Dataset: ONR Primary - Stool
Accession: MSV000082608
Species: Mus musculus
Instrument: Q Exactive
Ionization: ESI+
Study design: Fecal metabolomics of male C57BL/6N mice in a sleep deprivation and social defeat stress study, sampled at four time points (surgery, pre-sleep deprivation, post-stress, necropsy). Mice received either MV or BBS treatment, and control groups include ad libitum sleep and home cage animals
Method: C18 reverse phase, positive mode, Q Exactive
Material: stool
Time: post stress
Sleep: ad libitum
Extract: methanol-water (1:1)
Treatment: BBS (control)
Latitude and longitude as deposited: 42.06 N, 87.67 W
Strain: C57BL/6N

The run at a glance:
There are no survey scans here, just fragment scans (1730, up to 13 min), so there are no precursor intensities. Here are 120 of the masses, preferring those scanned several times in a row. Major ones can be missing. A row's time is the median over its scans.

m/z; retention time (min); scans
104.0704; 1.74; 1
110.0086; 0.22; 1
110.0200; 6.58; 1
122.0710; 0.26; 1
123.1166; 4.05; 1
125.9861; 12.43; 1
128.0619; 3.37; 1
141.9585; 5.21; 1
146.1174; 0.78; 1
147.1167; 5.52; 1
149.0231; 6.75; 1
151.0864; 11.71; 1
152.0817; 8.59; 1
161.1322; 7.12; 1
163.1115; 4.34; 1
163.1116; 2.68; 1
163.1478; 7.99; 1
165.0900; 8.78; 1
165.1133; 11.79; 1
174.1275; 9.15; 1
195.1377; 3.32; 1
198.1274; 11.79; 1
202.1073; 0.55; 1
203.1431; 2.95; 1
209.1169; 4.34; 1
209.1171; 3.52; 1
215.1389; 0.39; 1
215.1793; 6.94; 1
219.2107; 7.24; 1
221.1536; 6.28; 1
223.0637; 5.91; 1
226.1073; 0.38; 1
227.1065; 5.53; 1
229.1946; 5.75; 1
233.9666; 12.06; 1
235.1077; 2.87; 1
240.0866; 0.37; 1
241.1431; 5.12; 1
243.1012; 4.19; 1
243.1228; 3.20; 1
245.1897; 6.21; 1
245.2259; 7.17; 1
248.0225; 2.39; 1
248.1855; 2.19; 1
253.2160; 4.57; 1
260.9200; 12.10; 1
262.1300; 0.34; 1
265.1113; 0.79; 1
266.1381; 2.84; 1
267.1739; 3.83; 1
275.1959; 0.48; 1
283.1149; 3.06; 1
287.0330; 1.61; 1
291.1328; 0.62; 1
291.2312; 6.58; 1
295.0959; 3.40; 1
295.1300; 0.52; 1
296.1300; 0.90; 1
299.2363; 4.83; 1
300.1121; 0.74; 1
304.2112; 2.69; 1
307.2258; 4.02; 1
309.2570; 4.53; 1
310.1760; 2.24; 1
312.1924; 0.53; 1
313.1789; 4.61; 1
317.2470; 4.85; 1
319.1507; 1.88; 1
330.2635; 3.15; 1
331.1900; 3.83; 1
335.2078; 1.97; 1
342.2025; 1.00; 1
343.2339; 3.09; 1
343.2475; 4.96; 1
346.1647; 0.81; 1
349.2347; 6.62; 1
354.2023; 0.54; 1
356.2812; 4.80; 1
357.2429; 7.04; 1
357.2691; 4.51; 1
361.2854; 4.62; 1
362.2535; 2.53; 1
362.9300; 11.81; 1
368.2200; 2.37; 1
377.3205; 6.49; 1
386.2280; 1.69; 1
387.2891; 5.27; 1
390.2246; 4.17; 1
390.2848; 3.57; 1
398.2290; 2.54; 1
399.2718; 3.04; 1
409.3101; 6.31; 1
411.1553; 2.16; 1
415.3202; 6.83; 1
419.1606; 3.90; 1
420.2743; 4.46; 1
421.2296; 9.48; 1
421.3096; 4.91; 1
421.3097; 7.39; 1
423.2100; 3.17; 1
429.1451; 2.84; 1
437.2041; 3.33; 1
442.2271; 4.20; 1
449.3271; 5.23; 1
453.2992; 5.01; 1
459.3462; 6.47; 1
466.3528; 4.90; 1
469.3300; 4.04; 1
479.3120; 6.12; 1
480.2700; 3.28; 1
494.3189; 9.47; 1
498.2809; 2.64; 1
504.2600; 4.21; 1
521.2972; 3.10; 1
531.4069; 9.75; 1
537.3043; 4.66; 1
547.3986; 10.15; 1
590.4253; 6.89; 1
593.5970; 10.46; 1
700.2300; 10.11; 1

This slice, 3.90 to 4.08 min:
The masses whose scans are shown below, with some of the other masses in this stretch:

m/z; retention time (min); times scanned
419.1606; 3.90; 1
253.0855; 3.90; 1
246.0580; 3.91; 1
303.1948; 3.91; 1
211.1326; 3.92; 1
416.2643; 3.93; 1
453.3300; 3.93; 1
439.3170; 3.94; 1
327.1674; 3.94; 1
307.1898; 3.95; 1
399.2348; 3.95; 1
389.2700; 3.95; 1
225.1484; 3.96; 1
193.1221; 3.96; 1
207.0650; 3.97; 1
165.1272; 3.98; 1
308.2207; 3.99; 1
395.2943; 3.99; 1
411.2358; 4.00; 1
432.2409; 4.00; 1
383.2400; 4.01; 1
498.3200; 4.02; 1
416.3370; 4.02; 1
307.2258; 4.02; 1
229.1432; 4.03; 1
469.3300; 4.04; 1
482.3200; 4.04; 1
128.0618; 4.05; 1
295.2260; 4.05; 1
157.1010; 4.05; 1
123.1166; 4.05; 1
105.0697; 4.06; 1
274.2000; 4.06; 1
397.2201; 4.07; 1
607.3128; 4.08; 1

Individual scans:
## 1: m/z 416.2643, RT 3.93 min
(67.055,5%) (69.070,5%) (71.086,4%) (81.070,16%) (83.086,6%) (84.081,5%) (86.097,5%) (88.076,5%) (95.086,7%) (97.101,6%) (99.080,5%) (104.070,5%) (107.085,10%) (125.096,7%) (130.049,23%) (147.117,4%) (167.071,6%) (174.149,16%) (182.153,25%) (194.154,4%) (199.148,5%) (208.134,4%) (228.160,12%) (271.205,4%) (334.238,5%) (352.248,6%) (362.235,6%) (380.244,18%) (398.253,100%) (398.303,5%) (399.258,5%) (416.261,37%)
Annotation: Best ion formula, uncertain: C21H38NO7+.
Peak assignments:
- 416.261 = C21H38NO7+ precursor
- 398.253 = C21H36NO6+ (loss of H2O)
- 380.244 = C21H34NO5+ (loss of 2 H2O)
- 352.248 = C20H34NO4+ (loss of CH2O2 + H2O)
- 334.238 = C20H32NO3+
- 271.205 = C19H27O+
- 228.160 = C12H22NO3+
- 199.148 = C15H19+
- 194.154 = C12H20NO+
- 182.153 = C11H20NO+
- 174.149 = C9H20NO2+
- 167.071 = C9H11O3+
- 147.117 = C11H15+
- 130.049 = C5H8NO3+
- 125.096 = C8H13O+
- 107.085 = C8H11+
- 104.070 = C4H10NO2+
- 99.080 = C6H11O+
- 97.101 = C7H13+
- 95.086 = C7H11+
- 88.076 = C4H10NO+
- 86.097 = C5H12N+
- 84.081 = C5H10N+
- 83.086 = C6H11+
- 81.070 = C6H9+
- 71.086 = C5H11+
- 69.070 = C5H9+
- 67.055 = C5H7+

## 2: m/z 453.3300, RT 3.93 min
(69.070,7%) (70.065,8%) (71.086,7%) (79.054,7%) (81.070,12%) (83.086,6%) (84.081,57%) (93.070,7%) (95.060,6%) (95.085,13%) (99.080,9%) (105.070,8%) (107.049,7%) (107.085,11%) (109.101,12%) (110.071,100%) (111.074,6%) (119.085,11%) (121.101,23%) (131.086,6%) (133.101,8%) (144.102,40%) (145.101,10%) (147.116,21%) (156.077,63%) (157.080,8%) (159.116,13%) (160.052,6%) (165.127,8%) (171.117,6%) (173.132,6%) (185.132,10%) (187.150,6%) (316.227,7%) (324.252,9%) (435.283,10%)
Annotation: Small ions: 173.132 C13H17+, 171.117 C13H15+, 165.127 C11H17O+, 156.077 C6H10N3O2+, 147.116 C11H15+, 145.101 C11H13+, 144.102 C7H14NO2+, 133.101 C10H13+, 131.086 C10H11+, 121.101 C9H13+, 119.085 C9H11+, 110.071 C5H8N3+, 109.101 C8H13+, 107.085 C8H11+, 107.049 C7H7O+, 105.070 C8H9+, 99.080 C6H11O+, 95.085 C7H11+, 95.060 C5H7N2+, 93.070 C7H9+, 84.081 C5H10N+, 83.086 C6H11+, 81.070 C6H9+, 79.054 C6H7+, 71.086 C5H11+, 70.065 C4H8N+, 69.070 C5H9+. Possible markers: 110.071 (histidine immonium), 84.081 (lysine or pipecolate immonium). Formula: undetermined. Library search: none.

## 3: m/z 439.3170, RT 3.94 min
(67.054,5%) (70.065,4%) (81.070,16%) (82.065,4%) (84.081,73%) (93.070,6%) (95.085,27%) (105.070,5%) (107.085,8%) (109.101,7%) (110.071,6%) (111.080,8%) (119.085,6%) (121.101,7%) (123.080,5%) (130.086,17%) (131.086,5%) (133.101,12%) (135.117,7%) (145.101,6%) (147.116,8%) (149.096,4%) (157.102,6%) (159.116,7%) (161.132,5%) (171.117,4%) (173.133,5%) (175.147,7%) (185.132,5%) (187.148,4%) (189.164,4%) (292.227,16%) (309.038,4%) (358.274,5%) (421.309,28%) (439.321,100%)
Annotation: Small ions: 171.117 C13H15+, 159.116 C12H15+, 157.102 C12H13+, 149.096 C10H13O+, 145.101 C11H13+, 135.117 C10H15+, 133.101 C10H13+, 131.086 C10H11+, 130.086 C6H12NO2+, 123.080 C8H11O+, 121.101 C9H13+, 119.085 C9H11+, 111.080 C7H11O+, 110.071 C5H8N3+, 109.101 C8H13+, 107.085 C8H11+, 105.070 C8H9+, 95.085 C7H11+, 93.070 C7H9+, 84.081 C5H10N+, 82.065 C5H8N+, 81.070 C6H9+, 70.065 C4H8N+, 67.054 C5H7+. Possible markers: 84.081 (lysine or pipecolate immonium). Formula: undetermined. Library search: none.

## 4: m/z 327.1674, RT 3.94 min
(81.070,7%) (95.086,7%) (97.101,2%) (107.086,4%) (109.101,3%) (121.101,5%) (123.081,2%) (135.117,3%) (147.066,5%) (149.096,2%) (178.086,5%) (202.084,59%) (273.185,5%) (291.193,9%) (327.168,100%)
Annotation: Best ion formula, uncertain: C17H24N2NaO3+. A better scan would help confirm this.
Peak assignments:
- 327.168 = C17H24N2NaO3+ precursor
- 202.084 = C10H13NNaO2+
- 178.086 = C10H12NO2+
- 149.096 = C10H13O+
- 135.117 = C10H15+
- 123.081 = C8H11O+
- 121.101 = C9H13+
- 109.101 = C8H13+
- 107.086 = C8H11+
- 97.101 = C7H13+
- 95.086 = C7H11+
- 81.070 = C6H9+

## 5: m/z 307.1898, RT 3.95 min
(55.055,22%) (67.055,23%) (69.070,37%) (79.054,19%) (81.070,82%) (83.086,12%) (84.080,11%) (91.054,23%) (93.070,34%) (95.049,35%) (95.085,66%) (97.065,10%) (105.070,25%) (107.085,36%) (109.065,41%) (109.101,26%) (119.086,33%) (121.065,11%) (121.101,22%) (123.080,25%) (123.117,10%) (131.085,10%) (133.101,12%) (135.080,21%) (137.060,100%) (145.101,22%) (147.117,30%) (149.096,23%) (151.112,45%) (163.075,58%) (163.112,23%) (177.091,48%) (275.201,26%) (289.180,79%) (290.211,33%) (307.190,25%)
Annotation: Mass differences fit H2O to 289.180. Small ions: 163.112 C11H15O+, 151.112 C10H15O+, 149.096 C10H13O+, 147.117 C11H15+, 145.101 C11H13+, 135.080 C9H11O+, 133.101 C10H13+, 131.085 C10H11+, 123.117 C9H15+, 123.080 C8H11O+, 121.101 C9H13+, 121.065 C8H9O+, 119.086 C9H11+, 109.101 C8H13+, 109.065 C7H9O+, 107.085 C8H11+, 105.070 C8H9+, 97.065 C6H9O+, 95.085 C7H11+, 95.049 C6H7O+, 93.070 C7H9+, 91.054 C7H7+, 84.080 C5H10N+, 83.086 C6H11+, 81.070 C6H9+, 79.054 C6H7+, 69.070 C5H9+, 67.055 C5H7+, 55.055 C4H7+. Possible markers: 91.054 (benzyl or tropylium). Formula: undetermined. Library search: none.

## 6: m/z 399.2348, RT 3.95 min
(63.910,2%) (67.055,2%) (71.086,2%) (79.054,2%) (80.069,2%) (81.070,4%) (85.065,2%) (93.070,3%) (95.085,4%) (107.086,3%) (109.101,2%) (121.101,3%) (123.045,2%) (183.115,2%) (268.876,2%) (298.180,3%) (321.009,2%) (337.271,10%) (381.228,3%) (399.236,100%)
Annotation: Small ions: 121.101 C9H13+, 109.101 C8H13+, 107.086 C8H11+, 95.085 C7H11+, 93.070 C7H9+, 85.065 C5H9O+, 81.070 C6H9+, 79.054 C6H7+. Formula: undetermined. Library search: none.

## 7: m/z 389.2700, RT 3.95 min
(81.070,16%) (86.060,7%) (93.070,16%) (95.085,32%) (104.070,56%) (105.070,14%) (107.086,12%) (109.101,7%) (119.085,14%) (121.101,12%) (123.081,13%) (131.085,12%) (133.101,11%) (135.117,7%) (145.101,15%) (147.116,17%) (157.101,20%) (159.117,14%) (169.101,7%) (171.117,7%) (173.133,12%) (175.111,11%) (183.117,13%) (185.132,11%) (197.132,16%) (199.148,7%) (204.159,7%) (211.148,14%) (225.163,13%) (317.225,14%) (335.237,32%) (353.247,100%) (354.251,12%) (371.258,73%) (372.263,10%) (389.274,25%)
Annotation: Ion C24H37O4+, likely [M+H-2H2O]+ of C24H40O6; structure open. Likely class: Steroids and steroid derivatives.
Structure candidates, most likely first:
- 11% 3beta,7alpha,12alpha-Trihydroxychol-5-en-24-oic Acid, CC(CCC(=O)O)C1CCC2C3C(O)C=C4CC(O)CCC4(C)C3CC(O)C12C as [M+H-H2O]+
- 5% CC(CCC(=O)O)C1CCC2C3C(O)C(O)C4CC(O)CCC4(C)C3CC(O)C12C as [M+H-2H2O]+
- 4% CC(CCC(=O)O)C1CCC2C3C(=O)C(O)C4CC(O)CCC4(C)C3CCC12C as [M+H-H2O]+
- 80% other
Peak assignments:
- 371.258 = C24H35O3+ (loss of H2O)
- 353.247 = C24H33O2+ (loss of 2 H2O)
- 335.237 = C24H31O+ (loss of 3 H2O)
- 317.225 = C24H29+
- 225.163 = C17H21+
- 211.148 = C16H19+
- 199.148 = C15H19+
- 197.132 = C15H17+
- 185.132 = C14H17+
- 183.117 = C14H15+
- 175.111 = C12H15O+
- 173.133 = C13H17+
- 171.117 = C13H15+
- 169.101 = C13H13+
- 159.117 = C12H15+
- 157.101 = C12H13+
- 147.116 = C11H15+
- 145.101 = C11H13+
- 135.117 = C10H15+
- 133.101 = C10H13+
- 131.085 = C10H11+
- 123.081 = C8H11O+
- 121.101 = C9H13+
- 119.085 = C9H11+
- 109.101 = C8H13+
- 107.086 = C8H11+
- 105.070 = C8H9+
- 95.085 = C7H11+
- 93.070 = C7H9+
- 81.070 = C6H9+

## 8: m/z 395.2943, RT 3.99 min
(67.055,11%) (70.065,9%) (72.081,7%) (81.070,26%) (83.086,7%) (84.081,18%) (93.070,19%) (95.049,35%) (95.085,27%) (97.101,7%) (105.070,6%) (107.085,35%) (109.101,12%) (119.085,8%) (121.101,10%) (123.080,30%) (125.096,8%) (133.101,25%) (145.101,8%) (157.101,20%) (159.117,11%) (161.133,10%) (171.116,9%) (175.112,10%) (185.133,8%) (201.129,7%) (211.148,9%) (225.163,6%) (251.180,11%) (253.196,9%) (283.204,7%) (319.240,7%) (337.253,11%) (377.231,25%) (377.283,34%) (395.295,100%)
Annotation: Mass differences fit H2O to 377.283. Small ions: 171.116 C13H15+, 161.133 C12H17+, 159.117 C12H15+, 157.101 C12H13+, 145.101 C11H13+, 133.101 C10H13+, 125.096 C8H13O+, 123.080 C8H11O+, 121.101 C9H13+, 119.085 C9H11+, 109.101 C8H13+, 107.085 C8H11+, 105.070 C8H9+, 97.101 C7H13+, 95.085 C7H11+, 95.049 C6H7O+, 93.070 C7H9+, 84.081 C5H10N+, 83.086 C6H11+, 81.070 C6H9+, 72.081 C4H10N+, 70.065 C4H8N+, 67.055 C5H7+. Possible markers: 84.081 (lysine or pipecolate immonium), 70.065 (proline immonium). Formula: undetermined. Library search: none.

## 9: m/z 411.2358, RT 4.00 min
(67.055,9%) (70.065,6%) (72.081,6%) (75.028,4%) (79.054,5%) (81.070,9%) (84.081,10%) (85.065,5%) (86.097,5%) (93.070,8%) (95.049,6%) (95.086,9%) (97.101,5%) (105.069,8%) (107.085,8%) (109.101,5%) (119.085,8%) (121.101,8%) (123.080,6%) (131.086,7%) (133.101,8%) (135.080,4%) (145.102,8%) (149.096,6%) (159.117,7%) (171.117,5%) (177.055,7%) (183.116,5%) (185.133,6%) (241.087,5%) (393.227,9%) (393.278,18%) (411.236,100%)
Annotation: Small ions: 171.117 C13H15+, 159.117 C12H15+, 149.096 C10H13O+, 135.080 C9H11O+, 133.101 C10H13+, 131.086 C10H11+, 121.101 C9H13+, 119.085 C9H11+, 109.101 C8H13+, 107.085 C8H11+, 105.069 C8H9+, 97.101 C7H13+, 95.086 C7H11+, 95.049 C6H7O+, 93.070 C7H9+, 86.097 C5H12N+, 85.065 C5H9O+, 84.081 C5H10N+, 81.070 C6H9+, 79.054 C6H7+, 72.081 C4H10N+, 70.065 C4H8N+, 67.055 C5H7+. Possible markers: 86.097 (leucine or isoleucine immonium), 84.081 (lysine or pipecolate immonium), 70.065 (proline immonium). Formula: undetermined. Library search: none.

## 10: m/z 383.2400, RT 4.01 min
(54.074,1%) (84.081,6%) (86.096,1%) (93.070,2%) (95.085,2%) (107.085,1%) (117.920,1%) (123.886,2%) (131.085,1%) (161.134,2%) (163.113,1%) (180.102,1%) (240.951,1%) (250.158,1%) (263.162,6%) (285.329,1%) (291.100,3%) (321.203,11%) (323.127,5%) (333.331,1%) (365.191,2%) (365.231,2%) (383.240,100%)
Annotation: Mass differences fit H2O to 365.231. Small ions: 131.085 C10H11+, 107.085 C8H11+, 95.085 C7H11+, 93.070 C7H9+, 86.096 C5H12N+, 84.081 C5H10N+. Possible markers: 84.081 (lysine or pipecolate immonium). Formula: undetermined. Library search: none.

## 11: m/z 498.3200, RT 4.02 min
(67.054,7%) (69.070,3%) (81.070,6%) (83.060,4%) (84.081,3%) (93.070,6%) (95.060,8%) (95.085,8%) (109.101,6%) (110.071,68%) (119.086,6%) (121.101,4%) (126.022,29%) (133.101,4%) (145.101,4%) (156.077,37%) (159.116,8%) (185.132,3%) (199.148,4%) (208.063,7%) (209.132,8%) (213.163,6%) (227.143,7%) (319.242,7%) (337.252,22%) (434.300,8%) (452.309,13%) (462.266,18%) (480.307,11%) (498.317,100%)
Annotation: Small ions: 159.116 C12H15+, 156.077 C6H10N3O2+, 145.101 C11H13+, 133.101 C10H13+, 121.101 C9H13+, 119.086 C9H11+, 110.071 C5H8N3+, 109.101 C8H13+, 95.085 C7H11+, 95.060 C5H7N2+, 93.070 C7H9+, 83.060 C4H7N2+, 81.070 C6H9+, 67.054 C5H7+. Possible markers: 110.071 (histidine immonium). Formula: undetermined. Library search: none.

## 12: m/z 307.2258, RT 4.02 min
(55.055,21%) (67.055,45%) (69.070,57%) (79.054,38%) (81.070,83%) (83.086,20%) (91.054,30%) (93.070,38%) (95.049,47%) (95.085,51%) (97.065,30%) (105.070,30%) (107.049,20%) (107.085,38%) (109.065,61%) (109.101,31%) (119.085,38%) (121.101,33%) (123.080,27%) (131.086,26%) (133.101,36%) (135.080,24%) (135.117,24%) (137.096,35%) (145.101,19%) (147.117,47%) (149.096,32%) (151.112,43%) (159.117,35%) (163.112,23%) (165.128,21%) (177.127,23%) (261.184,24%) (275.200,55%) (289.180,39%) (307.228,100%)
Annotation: Mass differences fit CH4O to 275.200, C2H6O to 261.184. Small ions: 165.128 C11H17O+, 163.112 C11H15O+, 159.117 C12H15+, 151.112 C10H15O+, 149.096 C10H13O+, 147.117 C11H15+, 145.101 C11H13+, 137.096 C9H13O+, 135.117 C10H15+, 135.080 C9H11O+, 133.101 C10H13+, 131.086 C10H11+, 123.080 C8H11O+, 121.101 C9H13+, 119.085 C9H11+, 109.101 C8H13+, 109.065 C7H9O+, 107.085 C8H11+, 107.049 C7H7O+, 105.070 C8H9+, 97.065 C6H9O+, 95.085 C7H11+, 95.049 C6H7O+, 93.070 C7H9+, 91.054 C7H7+, 83.086 C6H11+, 81.070 C6H9+, 79.054 C6H7+, 69.070 C5H9+, 67.055 C5H7+, 55.055 C4H7+. Possible markers: 91.054 (benzyl or tropylium). Formula: undetermined. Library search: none.

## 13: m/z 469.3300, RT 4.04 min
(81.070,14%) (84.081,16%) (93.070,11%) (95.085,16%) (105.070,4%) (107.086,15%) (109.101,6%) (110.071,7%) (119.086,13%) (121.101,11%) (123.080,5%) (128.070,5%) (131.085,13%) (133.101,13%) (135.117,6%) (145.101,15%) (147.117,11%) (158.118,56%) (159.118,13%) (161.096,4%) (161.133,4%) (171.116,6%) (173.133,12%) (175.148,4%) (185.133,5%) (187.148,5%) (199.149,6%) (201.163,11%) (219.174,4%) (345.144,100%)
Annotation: Small ions: 173.133 C13H17+, 171.116 C13H15+, 158.118 C8H16NO2+, 147.117 C11H15+, 145.101 C11H13+, 135.117 C10H15+, 133.101 C10H13+, 131.085 C10H11+, 121.101 C9H13+, 119.086 C9H11+, 110.071 C5H8N3+, 109.101 C8H13+, 107.086 C8H11+, 95.085 C7H11+, 93.070 C7H9+, 84.081 C5H10N+, 81.070 C6H9+. Possible markers: 84.081 (lysine or pipecolate immonium). Formula: undetermined. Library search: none.

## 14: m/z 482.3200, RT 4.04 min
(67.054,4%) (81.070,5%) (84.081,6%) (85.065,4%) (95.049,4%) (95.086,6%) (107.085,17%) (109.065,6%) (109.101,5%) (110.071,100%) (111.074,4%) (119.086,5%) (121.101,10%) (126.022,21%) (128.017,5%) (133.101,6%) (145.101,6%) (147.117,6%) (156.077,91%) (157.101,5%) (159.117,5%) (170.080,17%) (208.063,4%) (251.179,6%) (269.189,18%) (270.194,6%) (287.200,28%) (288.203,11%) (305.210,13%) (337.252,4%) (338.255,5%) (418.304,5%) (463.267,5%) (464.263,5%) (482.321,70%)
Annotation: Best ion formula, uncertain: C27H45O7+. What was isolated is the M+1 isotope of that ion.

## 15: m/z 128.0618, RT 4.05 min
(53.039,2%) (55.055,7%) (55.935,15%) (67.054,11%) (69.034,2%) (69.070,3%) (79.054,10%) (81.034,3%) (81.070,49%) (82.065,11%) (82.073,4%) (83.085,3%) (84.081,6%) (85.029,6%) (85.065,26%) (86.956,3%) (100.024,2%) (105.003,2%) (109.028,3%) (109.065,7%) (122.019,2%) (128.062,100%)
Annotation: Reads as inorganic or metal-containing ion. A better scan would help confirm this.

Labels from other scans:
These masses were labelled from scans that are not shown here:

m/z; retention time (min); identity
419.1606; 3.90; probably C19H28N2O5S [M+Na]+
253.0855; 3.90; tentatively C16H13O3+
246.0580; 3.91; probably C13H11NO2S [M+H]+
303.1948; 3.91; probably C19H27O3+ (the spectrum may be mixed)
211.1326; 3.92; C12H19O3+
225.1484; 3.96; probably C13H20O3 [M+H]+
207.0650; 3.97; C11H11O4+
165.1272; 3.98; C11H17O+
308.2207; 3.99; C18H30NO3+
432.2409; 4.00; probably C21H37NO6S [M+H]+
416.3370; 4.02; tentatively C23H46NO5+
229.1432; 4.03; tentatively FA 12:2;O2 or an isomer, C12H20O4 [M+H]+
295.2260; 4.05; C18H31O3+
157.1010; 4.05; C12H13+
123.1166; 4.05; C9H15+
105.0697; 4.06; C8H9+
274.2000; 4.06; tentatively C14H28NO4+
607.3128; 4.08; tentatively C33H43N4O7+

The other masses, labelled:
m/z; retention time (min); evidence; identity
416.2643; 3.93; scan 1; tentatively C21H38NO7+
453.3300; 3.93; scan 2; unassigned
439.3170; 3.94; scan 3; unassigned
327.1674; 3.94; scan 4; tentatively C17H24N2NaO3+
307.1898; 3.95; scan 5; unassigned
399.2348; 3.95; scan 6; unassigned
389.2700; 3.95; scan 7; probably C24H40O6 [M+H-2H2O]+
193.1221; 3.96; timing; probably [M+H-2H2O]+ of the molecule that gives 229.1432 (tentatively FA 12:2;O2 or an isomer)
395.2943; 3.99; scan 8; unassigned
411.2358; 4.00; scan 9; unassigned
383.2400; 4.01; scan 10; unassigned
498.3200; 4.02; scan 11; unassigned
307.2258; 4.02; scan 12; unassigned
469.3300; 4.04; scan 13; unassigned
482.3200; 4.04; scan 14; perhaps an isotope peak of C27H45O7+
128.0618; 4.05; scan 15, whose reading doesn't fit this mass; unassigned
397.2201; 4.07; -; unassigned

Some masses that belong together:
- At 4.03 min, 2 masses probably come from one molecule, tentatively FA 12:2;O2 or an isomer (C12H20O4): 229.1432 [M+H]+ and 193.1221 [M+H-2H2O]+.